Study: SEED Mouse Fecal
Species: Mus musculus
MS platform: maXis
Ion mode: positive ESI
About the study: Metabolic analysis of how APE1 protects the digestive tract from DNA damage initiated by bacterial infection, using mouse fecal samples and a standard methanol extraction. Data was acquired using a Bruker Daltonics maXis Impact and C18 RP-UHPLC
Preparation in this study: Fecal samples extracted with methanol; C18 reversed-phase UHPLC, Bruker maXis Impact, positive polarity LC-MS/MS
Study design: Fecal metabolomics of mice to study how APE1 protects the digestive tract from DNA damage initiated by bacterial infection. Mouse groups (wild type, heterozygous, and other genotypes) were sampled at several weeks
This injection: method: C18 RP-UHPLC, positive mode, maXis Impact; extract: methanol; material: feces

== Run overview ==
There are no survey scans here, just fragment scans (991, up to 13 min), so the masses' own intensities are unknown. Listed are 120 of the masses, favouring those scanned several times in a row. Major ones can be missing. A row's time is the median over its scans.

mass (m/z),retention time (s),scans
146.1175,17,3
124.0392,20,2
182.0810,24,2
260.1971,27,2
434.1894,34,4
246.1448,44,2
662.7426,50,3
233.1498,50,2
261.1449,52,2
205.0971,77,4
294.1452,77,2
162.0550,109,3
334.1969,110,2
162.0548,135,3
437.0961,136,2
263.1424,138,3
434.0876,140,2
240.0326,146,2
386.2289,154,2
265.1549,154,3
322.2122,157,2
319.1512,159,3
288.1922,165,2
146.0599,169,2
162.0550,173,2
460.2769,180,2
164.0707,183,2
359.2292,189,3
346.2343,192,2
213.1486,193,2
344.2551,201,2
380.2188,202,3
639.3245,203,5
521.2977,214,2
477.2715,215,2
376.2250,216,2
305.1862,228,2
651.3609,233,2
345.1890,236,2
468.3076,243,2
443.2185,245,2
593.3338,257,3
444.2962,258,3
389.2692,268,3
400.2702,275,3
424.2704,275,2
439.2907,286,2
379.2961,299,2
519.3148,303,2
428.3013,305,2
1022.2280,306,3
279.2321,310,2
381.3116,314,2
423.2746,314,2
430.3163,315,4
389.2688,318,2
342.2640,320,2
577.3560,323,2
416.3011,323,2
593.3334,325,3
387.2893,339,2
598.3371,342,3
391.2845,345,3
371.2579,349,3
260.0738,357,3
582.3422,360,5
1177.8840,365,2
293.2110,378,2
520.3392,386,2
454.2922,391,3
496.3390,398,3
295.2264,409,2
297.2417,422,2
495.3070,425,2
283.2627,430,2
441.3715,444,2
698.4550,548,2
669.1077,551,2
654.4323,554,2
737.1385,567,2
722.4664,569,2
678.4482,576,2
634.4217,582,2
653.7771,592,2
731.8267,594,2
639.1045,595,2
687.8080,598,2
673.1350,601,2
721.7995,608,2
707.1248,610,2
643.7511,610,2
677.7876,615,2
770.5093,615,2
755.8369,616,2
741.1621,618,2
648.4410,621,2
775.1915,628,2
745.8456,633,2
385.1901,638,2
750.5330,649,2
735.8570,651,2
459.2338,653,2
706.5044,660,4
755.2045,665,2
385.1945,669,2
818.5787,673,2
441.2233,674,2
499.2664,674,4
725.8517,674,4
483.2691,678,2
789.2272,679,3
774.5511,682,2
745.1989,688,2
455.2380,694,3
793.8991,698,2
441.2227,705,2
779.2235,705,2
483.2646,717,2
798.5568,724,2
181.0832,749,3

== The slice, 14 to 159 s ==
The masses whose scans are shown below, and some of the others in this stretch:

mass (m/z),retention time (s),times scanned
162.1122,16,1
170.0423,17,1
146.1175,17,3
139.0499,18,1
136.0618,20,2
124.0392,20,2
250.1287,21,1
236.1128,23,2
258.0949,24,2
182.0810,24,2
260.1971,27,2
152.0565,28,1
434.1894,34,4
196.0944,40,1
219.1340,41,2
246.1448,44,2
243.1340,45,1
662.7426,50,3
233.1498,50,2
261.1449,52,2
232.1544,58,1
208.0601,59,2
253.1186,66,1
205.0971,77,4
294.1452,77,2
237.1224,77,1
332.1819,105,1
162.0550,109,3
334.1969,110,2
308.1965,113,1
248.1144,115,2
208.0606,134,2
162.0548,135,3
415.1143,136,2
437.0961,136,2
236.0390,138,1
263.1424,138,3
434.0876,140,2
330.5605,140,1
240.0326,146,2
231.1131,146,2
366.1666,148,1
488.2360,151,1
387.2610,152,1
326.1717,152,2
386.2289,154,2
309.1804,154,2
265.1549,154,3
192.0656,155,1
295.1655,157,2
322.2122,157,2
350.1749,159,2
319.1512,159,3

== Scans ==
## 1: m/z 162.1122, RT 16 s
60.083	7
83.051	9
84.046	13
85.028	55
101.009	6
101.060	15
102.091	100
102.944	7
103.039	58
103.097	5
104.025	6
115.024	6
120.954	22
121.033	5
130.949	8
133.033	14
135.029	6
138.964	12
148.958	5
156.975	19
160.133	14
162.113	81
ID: The ion is C7H16NO3+. A better scan would help confirm this. (p = 0.98).
Fragment ions:
  85.028 = C4H5O2+
  101.060 = C5H9O2+ (loss of C2H7NO)
  102.091 = C5H12NO+ (loss of C2H4O2)
  103.039 = C4H7O3+ (loss of C3H9N)
  162.113 = C7H16NO3+ (precursor)

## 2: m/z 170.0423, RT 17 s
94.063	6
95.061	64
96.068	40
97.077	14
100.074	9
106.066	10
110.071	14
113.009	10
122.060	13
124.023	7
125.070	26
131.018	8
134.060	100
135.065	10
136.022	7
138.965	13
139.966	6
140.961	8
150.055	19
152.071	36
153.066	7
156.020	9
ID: The ion is C5H9NNaO4+. Another ion of the same compound would help confirm this. Some main peaks are unassigned, so the spectrum may be mixed.

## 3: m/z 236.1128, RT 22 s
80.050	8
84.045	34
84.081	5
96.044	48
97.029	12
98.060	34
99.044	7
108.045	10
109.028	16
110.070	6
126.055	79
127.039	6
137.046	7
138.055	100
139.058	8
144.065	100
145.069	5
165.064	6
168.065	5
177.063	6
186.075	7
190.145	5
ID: [M+H]+ of C9H17NO6; best candidate, uncertain: Methyl 2-acetamido-2-deoxy-glucopyranoside, COC1OC(CO)C(O)C(O)C1NC(C)=O. (p = 0.53). Likely class: Organooxygen compounds.
Fragment ions:
  80.050 = C5H6N+
  84.045 = C4H6NO+ (loss of C5H12O5)
  84.081 = C5H10N+ (loss of C4H8O6)
  96.044 = C5H6NO+
  97.029 = C5H5O2+
  98.060 = C5H8NO+ (loss of C4H10O5)
  99.044 = C5H7O2+ (loss of C4H11NO4)
  108.045 = C6H6NO+
  109.028 = C6H5O2+
  126.055 = C6H8NO2+
  127.039 = C6H7O3+
  138.055 = C7H8NO2+
  144.065 = C6H10NO3+ (loss of C3H8O3)
  168.065 = C8H10NO3+
Structure candidates for C9H17NO6 [M+H]+, most likely first:
  Methyl 2-acetamido-2-deoxy-glucopyranoside, COC1OC(CO)C(O)C(O)C1NC(C)=O (0.53)
  COC1C(O)C(CO)OC(O)C1NC(C)=O (0.12)
  none of these (0.35)

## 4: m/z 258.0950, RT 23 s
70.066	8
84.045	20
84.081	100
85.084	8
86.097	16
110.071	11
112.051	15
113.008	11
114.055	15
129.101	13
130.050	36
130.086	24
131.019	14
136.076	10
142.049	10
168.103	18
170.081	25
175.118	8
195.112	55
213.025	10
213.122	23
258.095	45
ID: Appears at about the same time as scan 3, and together they fit one molecule, C9H17NO6, as [M+H]+ there and [M+Na]+ here. Tentatively Methyl 2-acetamido-2-deoxy-glucopyranoside, COC1OC(CO)C(O)C(O)C1NC(C)=O or a related isomer (C9H17NO6, [M+Na]+). (p = 0.70). Likely class: Organooxygen compounds. Another ion of the same compound would help confirm this.
Fragment ions:
  84.045 = C4H6NO+ (loss of C5H11NaO5)
  84.081 = C5H10N+ (loss of C4H7NaO6)
  86.097 = C5H12N+ (loss of C4H5NaO6)
  114.055 = C5H8NO2+ (loss of C4H9NaO4)
  130.050 = C5H8NO3+ (loss of C4H9NaO3)
  130.086 = C6H12NO2+ (loss of C3H5NaO4)
  136.076 = C8H10NO+
  142.049 = C6H8NO3+
  170.081 = C8H12NO3+
  258.095 = C9H17NNaO6+ (precursor)

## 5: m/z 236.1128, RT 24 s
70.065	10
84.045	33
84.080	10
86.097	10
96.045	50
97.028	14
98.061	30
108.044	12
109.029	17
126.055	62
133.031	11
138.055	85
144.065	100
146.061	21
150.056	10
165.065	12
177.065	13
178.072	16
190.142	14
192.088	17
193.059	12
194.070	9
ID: [M+H]+ of C9H17NO6; best candidate, uncertain: Methyl 2-acetamido-2-deoxy-glucopyranoside, COC1OC(CO)C(O)C(O)C1NC(C)=O. (p = 0.51). Likely class: Organooxygen compounds.
Fragment ions:
  70.065 = C4H8N+ (loss of C5H10O6)
  84.045 = C4H6NO+ (loss of C5H12O5)
  84.080 = C5H10N+ (loss of C4H8O6)
  86.097 = C5H12N+ (loss of C4H6O6)
  96.045 = C5H6NO+
  97.028 = C5H5O2+
  98.061 = C5H8NO+ (loss of C4H10O5)
  108.044 = C6H6NO+
  109.029 = C6H5O2+
  126.055 = C6H8NO2+
  138.055 = C7H8NO2+
  144.065 = C6H10NO3+ (loss of C3H8O3)
  150.056 = C8H8NO2+
Structure candidates for C9H17NO6 [M+H]+, most likely first:
  Methyl 2-acetamido-2-deoxy-glucopyranoside, COC1OC(CO)C(O)C(O)C1NC(C)=O (0.51)
  COC1C(O)C(CO)OC(O)C1NC(C)=O (0.12)
  none of these (0.37)

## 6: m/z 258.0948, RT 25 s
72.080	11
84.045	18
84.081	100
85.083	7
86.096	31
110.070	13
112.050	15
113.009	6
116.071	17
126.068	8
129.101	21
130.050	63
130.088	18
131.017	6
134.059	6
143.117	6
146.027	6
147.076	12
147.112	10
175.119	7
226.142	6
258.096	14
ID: Appears at about the same time as scan 3, and together they fit one molecule, C9H17NO6, as [M+H]+ there and [M+Na]+ here. Tentatively Methyl 2-acetamido-2-deoxy-glucopyranoside, COC1OC(CO)C(O)C(O)C1NC(C)=O or a related isomer (C9H17NO6, [M+Na]+). (p = 0.70). Likely class: Organooxygen compounds. Another ion of the same compound would help confirm this.
Fragment ions:
  72.080 = C4H10N+ (loss of C5H7NaO6)
  84.045 = C4H6NO+ (loss of C5H11NaO5)
  84.081 = C5H10N+ (loss of C4H7NaO6)
  86.096 = C5H12N+ (loss of C4H5NaO6)
  116.071 = C5H10NO2+ (loss of C4H7NaO4)
  130.050 = C5H8NO3+ (loss of C4H9NaO3)
  134.059 = C8H8NO+
  258.096 = C9H17NNaO6+ (precursor)

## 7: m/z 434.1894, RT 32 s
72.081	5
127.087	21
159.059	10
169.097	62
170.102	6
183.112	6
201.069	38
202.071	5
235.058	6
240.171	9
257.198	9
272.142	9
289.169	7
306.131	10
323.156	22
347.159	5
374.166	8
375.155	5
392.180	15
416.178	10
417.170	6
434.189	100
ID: Likely formula C17H31N5O4S2 ([M+H]+, ion C17H32N5O4S2+). (p = 0.85). Likely class: Carboxylic acids and derivatives.
Fragment ions:
  72.081 = C4H10N+
  127.087 = C6H11N2O+
  159.059 = C6H11N2OS+
  169.097 = C8H13N2O2+
  183.112 = C9H15N2O2+
  240.171 = C12H22N3O2+ (loss of C5H10N2O2S2)
  257.198 = C12H25N4O2+ (loss of C5H7NO2S2)
  272.142 = C12H22N3O2S+ (loss of C5H10N2O2S)
  289.169 = C12H25N4O2S+ (loss of C5H7NO2S)
  306.131 = C12H24N3O2S2+ (loss of C5H8N2O2)
  323.156 = C12H27N4O2S2+ (loss of C5H5NO2)
  374.166 = C15H28N5O2S2+ (loss of C2H4O2)
  416.178 = C17H30N5O3S2+ (loss of H2O)
  434.189 = C17H32N5O4S2+ (precursor)

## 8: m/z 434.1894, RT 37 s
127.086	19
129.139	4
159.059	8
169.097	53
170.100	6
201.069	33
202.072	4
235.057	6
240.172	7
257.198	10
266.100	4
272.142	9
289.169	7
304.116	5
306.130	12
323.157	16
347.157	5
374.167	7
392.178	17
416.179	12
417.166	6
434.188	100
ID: Likely formula C17H31N5O4S2 ([M+H]+, ion C17H32N5O4S2+). A better scan would help confirm this. (p = 0.81).
Fragment ions:
  127.086 = C6H11N2O+
  129.139 = C7H17N2+
  159.059 = C6H11N2OS+
  169.097 = C8H13N2O2+
  257.198 = C12H25N4O2+ (loss of C5H7NO2S2)
  272.142 = C12H22N3O2S+ (loss of C5H10N2O2S)
  289.169 = C12H25N4O2S+ (loss of C5H7NO2S)
  306.130 = C12H24N3O2S2+ (loss of C5H8N2O2)
  323.157 = C12H27N4O2S2+ (loss of C5H5NO2)
  347.157 = C14H27N4O2S2+ (loss of C3H5NO2)
  374.167 = C15H28N5O2S2+ (loss of C2H4O2)
  392.178 = C15H30N5O3S2+ (loss of C2H2O)
  416.179 = C17H30N5O3S2+ (loss of H2O)
  434.188 = C17H32N5O4S2+ (precursor)

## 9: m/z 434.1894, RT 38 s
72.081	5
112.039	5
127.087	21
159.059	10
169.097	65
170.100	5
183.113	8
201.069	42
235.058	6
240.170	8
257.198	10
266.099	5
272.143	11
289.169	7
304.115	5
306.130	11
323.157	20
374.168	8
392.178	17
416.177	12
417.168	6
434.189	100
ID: Likely formula C17H31N5O4S2 ([M+H]+, ion C17H32N5O4S2+). (p = 0.85). Likely class: Carboxylic acids and derivatives.
Fragment ions:
  72.081 = C4H10N+
  112.039 = C5H6NO2+
  127.087 = C6H11N2O+
  159.059 = C6H11N2OS+
  169.097 = C8H13N2O2+
  183.113 = C9H15N2O2+
  240.170 = C12H22N3O2+ (loss of C5H10N2O2S2)
  266.099 = C9H20N3O2S2+ (loss of C8H12N2O2)
  272.143 = C12H22N3O2S+ (loss of C5H10N2O2S)
  289.169 = C12H25N4O2S+ (loss of C5H7NO2S)
  304.115 = C12H22N3O2S2+ (loss of C5H10N2O2)
  306.130 = C12H24N3O2S2+ (loss of C5H8N2O2)
  323.157 = C12H27N4O2S2+ (loss of C5H5NO2)
  374.168 = C15H28N5O2S2+ (loss of C2H4O2)
  392.178 = C15H30N5O3S2+ (loss of C2H2O)
  416.177 = C17H30N5O3S2+ (loss of H2O)
  434.189 = C17H32N5O4S2+ (precursor)

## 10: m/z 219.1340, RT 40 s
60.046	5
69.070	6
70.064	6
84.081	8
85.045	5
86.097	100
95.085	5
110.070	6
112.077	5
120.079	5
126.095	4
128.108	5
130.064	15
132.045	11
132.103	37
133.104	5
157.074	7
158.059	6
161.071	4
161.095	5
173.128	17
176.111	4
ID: Likely formula C9H18N2O4 ([M+H]+, ion C9H19N2O4+). (p = 0.93). Likely class: Carboxylic acids and derivatives. A better scan would help confirm this.
Fragment ions:
  69.070 = C5H9+ (loss of C4H10N2O4)
  70.064 = C4H8N+ (loss of C5H11NO4)
  84.081 = C5H10N+ (loss of C4H9NO4)
  86.097 = C5H12N+ (loss of C4H7NO4)
  95.085 = C7H11+ (loss of C2H8N2O4)
  130.064 = C9H8N+
  132.103 = C6H14NO2+ (loss of C3H5NO2)
  173.128 = C8H17N2O2+ (loss of CH2O2)
Structure candidates for C9H18N2O4 [M+H]+, most likely first:
  Serylleucine, CC(C)CC(NC(=O)C(N)CO)C(=O)O (0.17)
  Ser-Ile, CCC(C)C(NC(=O)C(N)CO)C(=O)O (0.05)
  Leu-Ser, CC(C)CC(N)C(=O)NC(CO)C(=O)O (0.03)
  none of these (0.75)

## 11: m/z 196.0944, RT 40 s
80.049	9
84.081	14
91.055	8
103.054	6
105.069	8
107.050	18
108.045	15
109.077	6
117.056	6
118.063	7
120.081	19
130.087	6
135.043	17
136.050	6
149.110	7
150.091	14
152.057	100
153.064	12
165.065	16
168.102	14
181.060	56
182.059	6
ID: Best ion formula, uncertain: C8H15NNaO3+. This spectrum alone may not be enough to confirm it. Some main peaks are unassigned, so the spectrum may be mixed.

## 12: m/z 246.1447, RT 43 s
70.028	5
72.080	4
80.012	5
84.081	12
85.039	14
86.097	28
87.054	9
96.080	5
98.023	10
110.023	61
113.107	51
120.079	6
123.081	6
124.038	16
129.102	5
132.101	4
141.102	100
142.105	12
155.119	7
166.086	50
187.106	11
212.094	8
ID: Tentatively Asn-Leu, CC(C)CC(NC(=O)C(N)CC(N)=O)C(=O)O or a related isomer (C10H19N3O4, [M+H]+). (p = 0.63). Likely class: Carboxylic acids and derivatives.
Fragment ions:
  72.080 = C4H10N+ (loss of C6H10N2O4)
  80.012 = C4H2NO+
  84.081 = C5H10N+ (loss of C5H10N2O4)
  85.039 = C3H5N2O+ (loss of C7H15NO3)
  86.097 = C5H12N+ (loss of C5H8N2O4)
  87.054 = C3H7N2O+ (loss of C7H13NO3)
  98.023 = C4H4NO2+ (loss of C6H16N2O2)
  110.023 = C5H4NO2+
  113.107 = C6H13N2+ (loss of C4H7NO4)
  123.081 = C8H11O+ (loss of C2H9N3O3)
  124.038 = C6H6NO2+
  129.102 = C6H13N2O+ (loss of C4H7NO3)
  141.102 = C7H13N2O+ (loss of C3H7NO3)
  155.119 = C8H15N2O+ (loss of C2H5NO3)
  166.086 = C9H12NO2+

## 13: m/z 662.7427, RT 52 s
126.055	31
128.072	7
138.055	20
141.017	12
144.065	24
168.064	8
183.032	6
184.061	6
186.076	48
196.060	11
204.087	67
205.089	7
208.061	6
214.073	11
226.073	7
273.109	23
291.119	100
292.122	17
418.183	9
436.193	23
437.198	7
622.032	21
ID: By mass alone: 144.065 C6H10NO3+, 138.055 C7H8NO2+.

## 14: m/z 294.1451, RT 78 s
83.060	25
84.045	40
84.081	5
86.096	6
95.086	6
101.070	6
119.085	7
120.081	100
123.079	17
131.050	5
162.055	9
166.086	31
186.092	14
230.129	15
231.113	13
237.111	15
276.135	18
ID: Tentatively Gln-Phe, NC(=O)CCC(N)C(=O)NC(Cc1ccccc1)C(=O)O or a related isomer (C14H19N3O4, [M+H]+). (p = 0.66). Likely class: Carboxylic acids and derivatives.
Fragment ions:
  83.060 = C4H7N2+
  84.045 = C4H6NO+
  84.081 = C5H10N+
  86.096 = C5H12N+
  95.086 = C7H11+ (loss of C7H9N3O4)
  119.085 = C9H11+ (loss of C5H9N3O4)
  120.081 = C8H10N+ (loss of C6H10N2O4)
  123.079 = C6H9N3+•
  131.050 = C9H7O+ (loss of C5H13N3O3)
  162.055 = C9H8NO2+ (loss of C5H12N2O2)
  166.086 = C9H12NO2+ (loss of C5H8N2O2)
  230.129 = C13H16N3O+ (loss of CH2O2 + H2O)
  231.113 = C13H15N2O2+ (loss of CH5NO2)
  237.111 = C11H15N3O3+•
  276.135 = C14H18N3O3+ (loss of H2O)

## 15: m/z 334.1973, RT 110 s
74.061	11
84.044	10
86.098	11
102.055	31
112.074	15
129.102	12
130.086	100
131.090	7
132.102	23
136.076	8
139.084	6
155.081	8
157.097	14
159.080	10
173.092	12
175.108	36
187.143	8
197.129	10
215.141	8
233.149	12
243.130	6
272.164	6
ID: Formula candidates: C14H28N3O6+ 0.34. By mass alone: 157.097 C7H13N2O2+, 155.081 C7H11N2O2+, 136.076 C8H10NO+, 132.102 C6H14NO2+, 130.086 C6H12NO2+, 129.102 C6H13N2O+, 102.055 C4H8NO2+, 84.044 C4H6NO+, 74.061 C3H8NO+.

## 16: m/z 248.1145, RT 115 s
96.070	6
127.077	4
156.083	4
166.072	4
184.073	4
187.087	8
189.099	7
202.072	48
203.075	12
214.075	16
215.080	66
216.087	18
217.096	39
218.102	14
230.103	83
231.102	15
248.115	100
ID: Likely formula C11H13N5O2 ([M+H]+, ion C11H14N5O2+). A better scan would help confirm this. (p = 0.72).
Fragment ions:
  166.072 = C6H8N5O+ (loss of C5H6O)
  202.072 = C9H8N5O+ (loss of C2H6O)
  215.080 = C10H9N5O+•
  216.087 = C10H10N5O+ (loss of CH4O)
  217.096 = C10H11N5O+•
  230.103 = C11H12N5O+ (loss of H2O)
  248.115 = C11H14N5O2+ (precursor)
Structure candidates for C11H13N5O2 [M+H]+, most likely first:
  CC(CO)c1cn2c3nc[nH]c3c(=O)n(C)c2n1 (in silico) (0.12)
  none of these (0.88)

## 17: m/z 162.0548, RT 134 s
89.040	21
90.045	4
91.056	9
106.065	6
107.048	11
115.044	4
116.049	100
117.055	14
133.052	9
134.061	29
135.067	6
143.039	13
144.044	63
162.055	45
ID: Likely formula C9H7NO2 ([M+H]+, ion C9H8NO2+). A better scan would help confirm this. (p = 0.92).
Fragment ions:
  106.065 = C7H8N+ (loss of C2O2)
  107.048 = C7H7O+ (loss of C2HNO)
  116.049 = C8H6N+ (loss of CH2O2)
  144.044 = C9H6NO+ (loss of H2O)
  162.055 = C9H8NO2+ (precursor)

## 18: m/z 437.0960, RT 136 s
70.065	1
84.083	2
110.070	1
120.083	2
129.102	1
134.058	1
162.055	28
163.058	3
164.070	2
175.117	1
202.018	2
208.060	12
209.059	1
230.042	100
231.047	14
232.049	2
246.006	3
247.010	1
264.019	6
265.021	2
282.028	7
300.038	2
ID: Best ion formula, uncertain: C20H18N2NaO8+. (p = 0.87).
Fragment ions:
  162.055 = C9H8NO2+
  208.060 = C10H10NO4+
  230.042 = C10H9NNaO4+

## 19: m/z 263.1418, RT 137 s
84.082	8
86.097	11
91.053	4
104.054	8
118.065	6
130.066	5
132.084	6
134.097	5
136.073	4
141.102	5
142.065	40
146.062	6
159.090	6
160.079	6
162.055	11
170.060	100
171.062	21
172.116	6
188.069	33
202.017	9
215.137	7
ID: Best ion formula, uncertain: C11H23N2O3S+. A better scan would help confirm this. Some main peaks are unassigned, so the spectrum may be mixed.

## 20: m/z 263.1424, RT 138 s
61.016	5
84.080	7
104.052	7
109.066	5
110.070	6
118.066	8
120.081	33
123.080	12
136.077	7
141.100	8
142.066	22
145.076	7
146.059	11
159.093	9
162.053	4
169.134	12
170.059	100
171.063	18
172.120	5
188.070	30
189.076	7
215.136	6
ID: The ion is C11H23N2O3S+. A better scan would help confirm this. Some main peaks are unassigned, so the spectrum may be mixed.

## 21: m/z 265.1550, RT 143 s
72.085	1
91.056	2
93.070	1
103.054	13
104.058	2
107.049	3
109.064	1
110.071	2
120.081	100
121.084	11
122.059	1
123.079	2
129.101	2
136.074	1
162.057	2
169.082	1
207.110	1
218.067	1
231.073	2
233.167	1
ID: Likely Phenylalanylvaline, CC(C)C(NC(=O)C(N)Cc1ccccc1)C(=O)O or a close isomer (C14H20N2O3, [M+H]+). (p = 0.77). Likely class: Carboxylic acids and derivatives.
Fragment ions:
  103.054 = C8H7+ (loss of C6H14N2O3)
  120.081 = C8H10N+ (loss of C6H11NO3)

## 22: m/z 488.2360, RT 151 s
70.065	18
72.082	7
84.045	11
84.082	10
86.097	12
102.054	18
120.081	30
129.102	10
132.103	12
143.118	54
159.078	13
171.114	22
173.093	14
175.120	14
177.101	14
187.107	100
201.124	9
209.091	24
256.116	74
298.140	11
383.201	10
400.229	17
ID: By mass alone: 143.118 C7H15N2O+, 132.103 C6H14NO2+, 120.081 C8H10N+, 102.054 C4H8NO2+, 86.097 C5H12N+, 84.045 C4H6NO+, 70.065 C4H8N+.

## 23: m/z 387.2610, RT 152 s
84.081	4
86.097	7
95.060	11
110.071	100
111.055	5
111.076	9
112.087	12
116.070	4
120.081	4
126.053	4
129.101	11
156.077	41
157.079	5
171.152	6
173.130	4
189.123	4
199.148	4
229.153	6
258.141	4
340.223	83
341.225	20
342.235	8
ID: Formula candidates: C18H35N4O5+ 0.09. By mass alone: 111.055 C5H7N2O+, 95.060 C5H7N2+, 86.097 C5H12N+.

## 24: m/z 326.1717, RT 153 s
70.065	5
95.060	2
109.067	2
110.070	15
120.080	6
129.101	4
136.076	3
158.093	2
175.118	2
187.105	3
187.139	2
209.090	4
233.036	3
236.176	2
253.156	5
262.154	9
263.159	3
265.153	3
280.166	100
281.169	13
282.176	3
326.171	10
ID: Likely formula C15H23N3O5 ([M+H]+, ion C15H24N3O5+). (p = 0.71). Likely class: Carboxylic acids and derivatives.
Fragment ions:
  70.065 = C4H8N+
  110.070 = C5H8N3+
  120.080 = C8H10N+
  129.101 = C6H13N2O+ (loss of C9H11NO4)
  253.156 = C13H21N2O3+ (loss of C2H3NO2)
  262.154 = C14H20N3O2+ (loss of CH2O2 + H2O)
  280.166 = C14H22N3O3+ (loss of CH2O2)
  326.171 = C15H24N3O5+ (precursor)
Structure candidates for C15H23N3O5 [M+H]+, most likely first:
  O=C(O)CCCCCCCC(=O)NC(Cc1cnc[nH]1)C(=O)O (in silico) (0.18)
  none of these (0.82)

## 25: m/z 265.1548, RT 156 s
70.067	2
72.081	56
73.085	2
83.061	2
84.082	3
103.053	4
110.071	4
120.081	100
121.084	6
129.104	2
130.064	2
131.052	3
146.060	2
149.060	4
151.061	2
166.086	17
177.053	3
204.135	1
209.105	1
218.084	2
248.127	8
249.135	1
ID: Likely formula C14H20N2O3 ([M+H]+, ion C14H21N2O3+). (p = 0.98). Likely class: Carboxylic acids and derivatives.
Fragment ions:
  72.081 = C4H10N+ (loss of C10H11NO3)
  103.053 = C8H7+ (loss of C6H14N2O3)
  120.081 = C8H10N+ (loss of C6H11NO3)
  149.060 = C9H9O2+ (loss of C5H12N2O)
  166.086 = C9H12NO2+ (loss of C5H9NO)
Structure candidates for C14H20N2O3 [M+H]+, most likely first:
  Valylphenylalanine, CC(C)C(N)C(=O)NC(Cc1ccccc1)C(=O)O (0.10)
  none of these (0.90)

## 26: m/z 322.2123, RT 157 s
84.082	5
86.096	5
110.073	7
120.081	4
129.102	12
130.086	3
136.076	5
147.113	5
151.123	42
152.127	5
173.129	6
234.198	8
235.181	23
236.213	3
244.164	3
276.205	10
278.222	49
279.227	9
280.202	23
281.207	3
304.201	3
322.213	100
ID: The ion is C17H28N3O3+. A better scan would help confirm this. (p = 0.91).
Fragment ions:
  84.082 = C5H10N+
  86.096 = C5H12N+
  120.081 = C8H10N+
  129.102 = C6H13N2O+ (loss of C11H15NO2)
  130.086 = C6H12NO2+ (loss of C11H16N2O)
  136.076 = C8H10NO+ (loss of C9H18N2O2)
  147.113 = C6H15N2O2+ (loss of C11H13NO)
  151.123 = C9H15N2+ (loss of C8H13NO3)
  173.129 = C8H17N2O2+ (loss of C9H11NO)
  234.198 = C16H26O+•
  235.181 = C14H23N2O+ (loss of C3H5NO2)
  236.213 = C14H26N3+ (loss of C3H2O3)
  244.164 = C11H22N3O3+ (loss of C6H6)
  276.205 = C16H26N3O+ (loss of CH2O2)
  278.222 = C16H28N3O+ (loss of CO2)
  280.202 = C15H26N3O2+ (loss of C2H2O)
  304.201 = C17H26N3O2+ (loss of H2O)
  322.213 = C17H28N3O3+ (precursor)

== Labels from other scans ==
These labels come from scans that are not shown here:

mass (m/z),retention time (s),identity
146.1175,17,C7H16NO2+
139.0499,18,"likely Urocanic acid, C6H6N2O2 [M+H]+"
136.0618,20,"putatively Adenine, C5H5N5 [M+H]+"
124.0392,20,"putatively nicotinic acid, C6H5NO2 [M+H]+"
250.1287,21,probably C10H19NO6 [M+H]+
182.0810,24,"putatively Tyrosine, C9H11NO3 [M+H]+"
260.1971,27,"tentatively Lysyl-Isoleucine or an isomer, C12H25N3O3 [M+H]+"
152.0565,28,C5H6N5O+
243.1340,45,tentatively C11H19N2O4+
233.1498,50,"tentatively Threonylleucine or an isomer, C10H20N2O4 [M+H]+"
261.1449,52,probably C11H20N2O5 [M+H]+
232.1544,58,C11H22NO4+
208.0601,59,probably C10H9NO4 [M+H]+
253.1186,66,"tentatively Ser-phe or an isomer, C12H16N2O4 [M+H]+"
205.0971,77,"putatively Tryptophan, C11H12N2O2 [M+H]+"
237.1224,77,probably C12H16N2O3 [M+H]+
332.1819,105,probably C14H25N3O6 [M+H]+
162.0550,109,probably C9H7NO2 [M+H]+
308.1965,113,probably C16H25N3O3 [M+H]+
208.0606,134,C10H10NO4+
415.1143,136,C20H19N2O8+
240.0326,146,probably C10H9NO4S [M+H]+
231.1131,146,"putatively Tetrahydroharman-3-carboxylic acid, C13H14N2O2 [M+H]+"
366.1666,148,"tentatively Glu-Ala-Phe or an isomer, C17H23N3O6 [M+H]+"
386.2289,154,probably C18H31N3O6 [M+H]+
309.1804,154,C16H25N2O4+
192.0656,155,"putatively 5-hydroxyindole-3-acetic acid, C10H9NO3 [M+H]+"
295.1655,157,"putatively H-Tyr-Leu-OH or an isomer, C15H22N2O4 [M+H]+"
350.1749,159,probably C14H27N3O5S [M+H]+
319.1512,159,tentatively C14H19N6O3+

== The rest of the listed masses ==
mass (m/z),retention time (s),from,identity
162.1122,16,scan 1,probably C7H16NO3+
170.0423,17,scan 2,probably C5H9NNaO4+ (the spectrum may be mixed)
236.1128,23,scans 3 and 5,"tentatively Methyl 2-acetamido-2-deoxy-glucopyranoside, C9H17NO6 [M+H]+"
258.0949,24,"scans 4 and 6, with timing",probably [M+Na]+ of the molecule that gives 236.1128 (tentatively Methyl 2-acetamido-2-deoxy-glucopyranoside)
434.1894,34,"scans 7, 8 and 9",probably C17H31N5O4S2 [M+H]+
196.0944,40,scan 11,tentatively C8H15NNaO3+ (the spectrum may be mixed)
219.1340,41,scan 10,probably C9H18N2O4 [M+H]+
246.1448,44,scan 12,"tentatively Asn-Leu or an isomer, C10H19N3O4 [M+H]+"
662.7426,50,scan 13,unknown
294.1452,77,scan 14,"tentatively Gln-Phe or an isomer, C14H19N3O4 [M+H]+"
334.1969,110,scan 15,unknown
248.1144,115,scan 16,probably C11H13N5O2 [M+H]+
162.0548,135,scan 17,probably C9H7NO2 [M+H]+
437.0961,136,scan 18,tentatively C20H18N2NaO8+
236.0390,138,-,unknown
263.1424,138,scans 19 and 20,tentatively C11H23N2O3S+ (the spectrum may be mixed)
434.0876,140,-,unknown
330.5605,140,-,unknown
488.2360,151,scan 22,unknown
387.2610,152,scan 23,unknown
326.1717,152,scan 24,probably C15H23N3O5 [M+H]+
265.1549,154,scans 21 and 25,"likely Phenylalanylvaline or an isomer, C14H20N2O3 [M+H]+"
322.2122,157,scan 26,probably C17H28N3O3+

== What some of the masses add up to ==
- At 23 s, 2 masses probably come from one molecule, tentatively Methyl 2-acetamido-2-deoxy-glucopyranoside (C9H17NO6): 236.1128 [M+H]+ and 258.0949 [M+Na]+.